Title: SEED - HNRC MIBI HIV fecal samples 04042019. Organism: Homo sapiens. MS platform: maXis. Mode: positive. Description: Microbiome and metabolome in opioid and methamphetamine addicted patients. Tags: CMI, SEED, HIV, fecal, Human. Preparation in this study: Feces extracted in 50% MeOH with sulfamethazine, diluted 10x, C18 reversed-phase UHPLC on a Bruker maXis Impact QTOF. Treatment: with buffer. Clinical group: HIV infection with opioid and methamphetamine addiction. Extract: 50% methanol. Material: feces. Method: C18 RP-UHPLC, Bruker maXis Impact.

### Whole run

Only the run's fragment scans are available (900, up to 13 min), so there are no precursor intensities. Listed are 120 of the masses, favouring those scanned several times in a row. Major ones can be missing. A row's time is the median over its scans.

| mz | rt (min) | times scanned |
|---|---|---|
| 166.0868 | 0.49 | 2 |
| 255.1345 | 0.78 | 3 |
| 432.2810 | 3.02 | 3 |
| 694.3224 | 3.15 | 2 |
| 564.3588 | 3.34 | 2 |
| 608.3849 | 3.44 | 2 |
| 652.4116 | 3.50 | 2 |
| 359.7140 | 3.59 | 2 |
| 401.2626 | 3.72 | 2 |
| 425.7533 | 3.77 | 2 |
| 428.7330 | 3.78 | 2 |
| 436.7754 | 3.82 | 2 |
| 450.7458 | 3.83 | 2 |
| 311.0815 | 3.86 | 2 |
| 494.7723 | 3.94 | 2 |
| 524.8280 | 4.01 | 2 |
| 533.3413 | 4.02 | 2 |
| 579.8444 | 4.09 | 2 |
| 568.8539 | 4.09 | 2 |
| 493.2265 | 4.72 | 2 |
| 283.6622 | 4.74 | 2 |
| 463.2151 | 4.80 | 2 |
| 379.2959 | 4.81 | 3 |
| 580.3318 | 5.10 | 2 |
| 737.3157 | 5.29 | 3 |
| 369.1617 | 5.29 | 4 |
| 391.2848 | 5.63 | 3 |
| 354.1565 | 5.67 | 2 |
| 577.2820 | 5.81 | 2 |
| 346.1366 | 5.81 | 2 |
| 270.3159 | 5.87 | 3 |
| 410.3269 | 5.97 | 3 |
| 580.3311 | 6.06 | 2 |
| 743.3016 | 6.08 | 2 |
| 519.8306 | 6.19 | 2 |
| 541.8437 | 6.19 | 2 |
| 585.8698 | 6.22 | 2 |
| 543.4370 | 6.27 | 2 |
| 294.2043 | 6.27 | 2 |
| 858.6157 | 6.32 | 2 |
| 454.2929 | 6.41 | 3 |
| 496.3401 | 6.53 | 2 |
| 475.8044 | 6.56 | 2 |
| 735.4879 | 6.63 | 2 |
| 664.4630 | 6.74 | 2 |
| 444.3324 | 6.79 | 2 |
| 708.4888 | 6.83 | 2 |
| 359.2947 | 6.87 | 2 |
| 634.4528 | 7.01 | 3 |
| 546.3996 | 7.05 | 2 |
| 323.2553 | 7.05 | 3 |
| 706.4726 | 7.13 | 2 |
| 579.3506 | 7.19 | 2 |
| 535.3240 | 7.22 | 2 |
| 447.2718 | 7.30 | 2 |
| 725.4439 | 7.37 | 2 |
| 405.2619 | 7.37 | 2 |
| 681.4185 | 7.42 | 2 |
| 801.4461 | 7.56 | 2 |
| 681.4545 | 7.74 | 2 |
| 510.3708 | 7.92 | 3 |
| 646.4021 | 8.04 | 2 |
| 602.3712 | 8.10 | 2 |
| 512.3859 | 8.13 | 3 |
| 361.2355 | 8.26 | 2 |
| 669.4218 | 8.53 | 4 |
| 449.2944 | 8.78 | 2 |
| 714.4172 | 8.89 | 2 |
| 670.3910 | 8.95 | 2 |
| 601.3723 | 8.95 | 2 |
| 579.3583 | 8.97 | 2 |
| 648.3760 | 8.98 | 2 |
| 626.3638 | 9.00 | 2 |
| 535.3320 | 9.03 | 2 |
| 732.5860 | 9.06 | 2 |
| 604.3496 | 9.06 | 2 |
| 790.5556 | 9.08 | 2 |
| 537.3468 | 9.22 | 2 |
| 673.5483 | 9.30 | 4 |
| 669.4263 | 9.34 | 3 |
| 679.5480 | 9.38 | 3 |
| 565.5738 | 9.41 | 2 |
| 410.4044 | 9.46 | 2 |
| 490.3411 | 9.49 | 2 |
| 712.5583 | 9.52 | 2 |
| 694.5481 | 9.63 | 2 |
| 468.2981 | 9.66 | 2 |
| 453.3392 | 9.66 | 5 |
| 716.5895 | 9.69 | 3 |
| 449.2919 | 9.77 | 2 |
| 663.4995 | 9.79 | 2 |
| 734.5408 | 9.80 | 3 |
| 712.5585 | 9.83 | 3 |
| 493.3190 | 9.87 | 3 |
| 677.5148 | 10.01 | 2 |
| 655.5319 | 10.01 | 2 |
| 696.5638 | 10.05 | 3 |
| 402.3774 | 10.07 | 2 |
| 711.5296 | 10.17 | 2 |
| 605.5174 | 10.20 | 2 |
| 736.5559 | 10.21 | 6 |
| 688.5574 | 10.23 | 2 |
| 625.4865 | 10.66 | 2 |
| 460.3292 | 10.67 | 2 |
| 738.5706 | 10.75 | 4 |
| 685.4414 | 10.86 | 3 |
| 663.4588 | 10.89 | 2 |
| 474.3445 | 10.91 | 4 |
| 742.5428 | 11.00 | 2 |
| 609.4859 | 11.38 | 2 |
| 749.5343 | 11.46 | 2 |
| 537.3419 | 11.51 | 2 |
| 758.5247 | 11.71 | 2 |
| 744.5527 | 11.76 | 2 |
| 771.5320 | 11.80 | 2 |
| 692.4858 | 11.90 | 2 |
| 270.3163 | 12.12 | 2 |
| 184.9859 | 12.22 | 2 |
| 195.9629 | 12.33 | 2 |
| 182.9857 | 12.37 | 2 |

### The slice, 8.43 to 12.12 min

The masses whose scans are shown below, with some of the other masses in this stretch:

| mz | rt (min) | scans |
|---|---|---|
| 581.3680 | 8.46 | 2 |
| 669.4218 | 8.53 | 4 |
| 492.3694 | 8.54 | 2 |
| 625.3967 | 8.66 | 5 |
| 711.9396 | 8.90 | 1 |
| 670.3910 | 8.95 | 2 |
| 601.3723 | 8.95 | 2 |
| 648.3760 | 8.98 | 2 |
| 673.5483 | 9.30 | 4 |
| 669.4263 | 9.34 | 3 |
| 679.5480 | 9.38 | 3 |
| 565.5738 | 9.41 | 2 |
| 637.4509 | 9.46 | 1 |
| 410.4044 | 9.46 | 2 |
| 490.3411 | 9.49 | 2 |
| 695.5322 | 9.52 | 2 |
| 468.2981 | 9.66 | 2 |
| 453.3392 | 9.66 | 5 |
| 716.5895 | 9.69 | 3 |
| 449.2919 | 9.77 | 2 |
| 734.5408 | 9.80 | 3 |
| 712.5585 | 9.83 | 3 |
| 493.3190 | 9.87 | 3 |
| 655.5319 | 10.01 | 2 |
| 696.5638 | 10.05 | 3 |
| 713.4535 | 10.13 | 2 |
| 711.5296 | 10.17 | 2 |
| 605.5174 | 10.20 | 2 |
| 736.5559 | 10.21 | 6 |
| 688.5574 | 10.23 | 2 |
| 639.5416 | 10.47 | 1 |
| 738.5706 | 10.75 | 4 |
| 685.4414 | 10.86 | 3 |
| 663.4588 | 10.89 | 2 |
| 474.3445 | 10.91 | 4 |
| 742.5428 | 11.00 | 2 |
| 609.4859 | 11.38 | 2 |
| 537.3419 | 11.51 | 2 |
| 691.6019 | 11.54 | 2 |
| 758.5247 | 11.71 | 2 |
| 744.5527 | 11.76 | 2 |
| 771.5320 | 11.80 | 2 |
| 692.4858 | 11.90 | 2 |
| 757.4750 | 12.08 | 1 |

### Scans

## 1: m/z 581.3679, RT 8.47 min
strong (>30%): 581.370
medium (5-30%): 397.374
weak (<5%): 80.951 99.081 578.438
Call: Ion formula probably C30H54NaO9+. Another ion of the same compound would help confirm this.

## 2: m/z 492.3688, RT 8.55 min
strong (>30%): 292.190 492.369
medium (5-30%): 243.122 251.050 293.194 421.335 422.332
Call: Ion formula probably C27H51NNaO5+. This scan alone may not settle the call.
Peaks:
- 243.122 = C10H20NaO5+
- 292.190 = C15H27NNaO3+
- 421.335 = C26H45O4+
- 492.369 = C27H51NNaO5+ precursor

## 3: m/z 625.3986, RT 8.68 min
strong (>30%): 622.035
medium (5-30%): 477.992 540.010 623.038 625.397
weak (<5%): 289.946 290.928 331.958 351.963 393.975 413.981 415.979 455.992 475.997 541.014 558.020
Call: Ion formula probably C34H57O10+. This spectrum alone may not be enough to confirm it. Some main peaks are unassigned, so the spectrum may be mixed.

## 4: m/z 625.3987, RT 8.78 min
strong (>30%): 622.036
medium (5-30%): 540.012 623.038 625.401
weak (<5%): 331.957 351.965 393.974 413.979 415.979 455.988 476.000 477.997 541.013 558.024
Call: Ion formula probably C34H57O10+. This spectrum alone may not be enough to confirm it. Some main peaks are unassigned, so the spectrum may be mixed.

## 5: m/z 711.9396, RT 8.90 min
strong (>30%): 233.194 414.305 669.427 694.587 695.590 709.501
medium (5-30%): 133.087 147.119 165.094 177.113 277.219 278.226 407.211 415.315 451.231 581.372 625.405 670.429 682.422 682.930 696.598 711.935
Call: Fragments with one fitting formula: 133.087 C6H13O3+. Possible markers: 133.087 (polyethylene glycol unit).

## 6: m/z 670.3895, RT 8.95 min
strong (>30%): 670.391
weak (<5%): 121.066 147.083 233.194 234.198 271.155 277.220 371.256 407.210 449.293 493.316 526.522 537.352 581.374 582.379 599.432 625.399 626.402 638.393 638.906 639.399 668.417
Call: Precursor loses CO2 to 626.402. Fragments with one fitting formula: 121.066 C8H9O+.

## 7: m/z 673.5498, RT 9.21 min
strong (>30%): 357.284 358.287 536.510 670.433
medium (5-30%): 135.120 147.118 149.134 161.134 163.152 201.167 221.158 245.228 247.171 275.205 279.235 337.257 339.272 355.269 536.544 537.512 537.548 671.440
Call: Fragments with one fitting formula: 161.134 C12H17+, 147.118 C11H15+.

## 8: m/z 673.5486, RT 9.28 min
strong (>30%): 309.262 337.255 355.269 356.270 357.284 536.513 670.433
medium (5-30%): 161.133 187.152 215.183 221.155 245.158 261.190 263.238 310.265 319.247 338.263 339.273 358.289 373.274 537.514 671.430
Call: Fragments with one fitting formula: 161.133 C12H17+.

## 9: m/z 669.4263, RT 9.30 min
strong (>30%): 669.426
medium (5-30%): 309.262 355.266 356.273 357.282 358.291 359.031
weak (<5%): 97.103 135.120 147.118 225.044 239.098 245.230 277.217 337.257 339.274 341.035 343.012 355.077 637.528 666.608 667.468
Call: Fragments with one fitting formula: 147.118 C11H15+.

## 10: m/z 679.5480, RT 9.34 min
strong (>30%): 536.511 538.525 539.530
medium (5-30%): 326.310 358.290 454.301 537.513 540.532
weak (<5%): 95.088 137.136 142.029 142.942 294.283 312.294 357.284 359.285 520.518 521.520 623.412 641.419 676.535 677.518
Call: Reads as inorganic or metal-containing ion.

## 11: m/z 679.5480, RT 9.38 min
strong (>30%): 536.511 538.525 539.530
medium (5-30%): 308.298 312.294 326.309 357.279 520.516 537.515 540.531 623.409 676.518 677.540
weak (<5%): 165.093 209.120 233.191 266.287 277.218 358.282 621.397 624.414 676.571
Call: Reads as inorganic or metal-containing ion.

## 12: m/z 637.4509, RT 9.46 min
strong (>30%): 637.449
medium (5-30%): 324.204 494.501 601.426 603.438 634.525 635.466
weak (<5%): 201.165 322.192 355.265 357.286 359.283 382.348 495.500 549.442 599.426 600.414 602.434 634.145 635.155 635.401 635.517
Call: Unknown.

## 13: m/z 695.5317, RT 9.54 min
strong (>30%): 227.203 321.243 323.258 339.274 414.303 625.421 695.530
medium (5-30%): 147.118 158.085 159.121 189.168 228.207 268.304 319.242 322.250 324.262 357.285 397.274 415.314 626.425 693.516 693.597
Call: Fragments with one fitting formula: 147.118 C11H15+.

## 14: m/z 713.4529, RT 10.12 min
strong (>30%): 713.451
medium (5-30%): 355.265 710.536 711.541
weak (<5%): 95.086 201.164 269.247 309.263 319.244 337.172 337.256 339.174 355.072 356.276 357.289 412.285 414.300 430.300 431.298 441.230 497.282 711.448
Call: Fragments with one fitting formula: 95.086 C7H11+.

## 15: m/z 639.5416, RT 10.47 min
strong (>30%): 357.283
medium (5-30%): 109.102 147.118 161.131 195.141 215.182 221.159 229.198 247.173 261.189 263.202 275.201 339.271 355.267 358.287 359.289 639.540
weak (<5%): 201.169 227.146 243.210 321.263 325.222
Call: Fragments with one fitting formula: 147.118 C11H15+, 109.102 C8H13+.

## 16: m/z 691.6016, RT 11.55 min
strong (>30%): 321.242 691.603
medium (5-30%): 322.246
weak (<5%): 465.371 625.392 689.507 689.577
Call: C45H80NaO3+; most likely C45H80O3 as [M+Na]+. No structure assigned. Class: Steroids and steroid derivatives.
Chance of each structure for C45H80O3 [M+Na]+:
- CCCCCCC(O)CC=CCCCCCCCC(=O)OC1CCC2(C)C(CCC3C2CCC2(C)C(C(C)CCCC(C)C)CCC32)C1 (in silico) 12%
- CCCCCCC(CCCCCCCCCCC(=O)O)OC1CCC2(C)C(=CCC3C2CCC2(C)C(C(C)CCCC(C)C)CCC32)C1 4%
- CCCCCCC(O)CC=CCCCCCCCC(=O)OCC(C)CCCC(C)C1CCC2C3CCC4CCCCC4(C)C3CCC12C (in silico) 3%
- not listed 81%
Peaks:
- 321.242 = C18H34NaO3+
- 465.371 = C30H50NaO2+
- 691.603 = C45H80NaO3+ precursor

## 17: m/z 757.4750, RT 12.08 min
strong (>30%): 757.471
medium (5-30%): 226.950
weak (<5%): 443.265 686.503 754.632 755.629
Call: Ion formula probably C38H70NaO13+. Another ion of the same compound would help confirm this.

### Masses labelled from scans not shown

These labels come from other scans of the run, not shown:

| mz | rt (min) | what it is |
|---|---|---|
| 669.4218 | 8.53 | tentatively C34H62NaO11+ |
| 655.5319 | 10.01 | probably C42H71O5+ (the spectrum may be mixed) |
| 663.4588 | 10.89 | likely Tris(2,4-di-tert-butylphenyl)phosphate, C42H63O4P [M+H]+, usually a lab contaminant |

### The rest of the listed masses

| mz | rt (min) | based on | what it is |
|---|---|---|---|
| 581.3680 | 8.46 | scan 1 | tentatively C30H54NaO9+ |
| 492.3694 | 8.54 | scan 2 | tentatively C27H51NNaO5+ |
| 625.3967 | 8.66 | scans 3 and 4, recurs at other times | tentatively C34H57O10+ (the spectrum may be mixed) (perhaps background, or a peak's tail) |
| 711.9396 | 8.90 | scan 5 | unknown |
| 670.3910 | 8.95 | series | probably a PEG-type polymer or detergent, in a series with steps of C2H4O |
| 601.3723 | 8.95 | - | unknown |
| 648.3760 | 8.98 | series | probably a PEG-type polymer or detergent, in a series with steps of C2H4O |
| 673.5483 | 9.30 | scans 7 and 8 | unknown |
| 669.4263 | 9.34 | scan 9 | unknown |
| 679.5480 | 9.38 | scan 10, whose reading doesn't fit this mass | unknown |
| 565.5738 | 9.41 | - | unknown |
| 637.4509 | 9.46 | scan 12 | unknown |
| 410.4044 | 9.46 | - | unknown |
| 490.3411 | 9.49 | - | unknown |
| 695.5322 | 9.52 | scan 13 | unknown |
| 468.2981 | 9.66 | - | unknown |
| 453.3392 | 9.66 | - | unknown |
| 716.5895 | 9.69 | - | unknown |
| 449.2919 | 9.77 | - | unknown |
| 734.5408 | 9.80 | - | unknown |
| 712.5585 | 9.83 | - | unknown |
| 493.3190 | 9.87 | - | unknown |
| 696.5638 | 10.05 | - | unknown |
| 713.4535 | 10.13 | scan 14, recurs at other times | unknown (perhaps background, or a peak's tail) |
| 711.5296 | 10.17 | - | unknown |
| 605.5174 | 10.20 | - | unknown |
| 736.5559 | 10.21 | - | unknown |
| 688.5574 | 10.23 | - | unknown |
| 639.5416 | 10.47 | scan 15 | unknown |
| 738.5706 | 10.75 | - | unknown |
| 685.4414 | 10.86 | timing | probably [M+Na]+ of the molecule that gives 663.4588 (likely Tris(2,4-di-tert-butylphenyl)phosphate), usually a lab contaminant |
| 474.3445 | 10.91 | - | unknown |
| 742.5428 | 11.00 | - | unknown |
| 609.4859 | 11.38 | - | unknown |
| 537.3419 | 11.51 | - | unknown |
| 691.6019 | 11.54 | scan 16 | probably C45H80O3 [M+Na]+ |
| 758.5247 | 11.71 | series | probably a PEG-type polymer or detergent, in a series with steps of C2H4O |
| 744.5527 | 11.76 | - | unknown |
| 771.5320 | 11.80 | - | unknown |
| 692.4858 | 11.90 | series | probably a PEG-type polymer or detergent, in a series with steps of C2H4O |
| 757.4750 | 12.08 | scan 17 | tentatively C38H70NaO13+ |

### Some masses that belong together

- At 10.89 min, 2 masses probably come from one molecule, likely Tris(2,4-di-tert-butylphenyl)phosphate (C42H63O4P), usually a lab contaminant: 663.4588 [M+H]+ and 685.4414 [M+Na]+.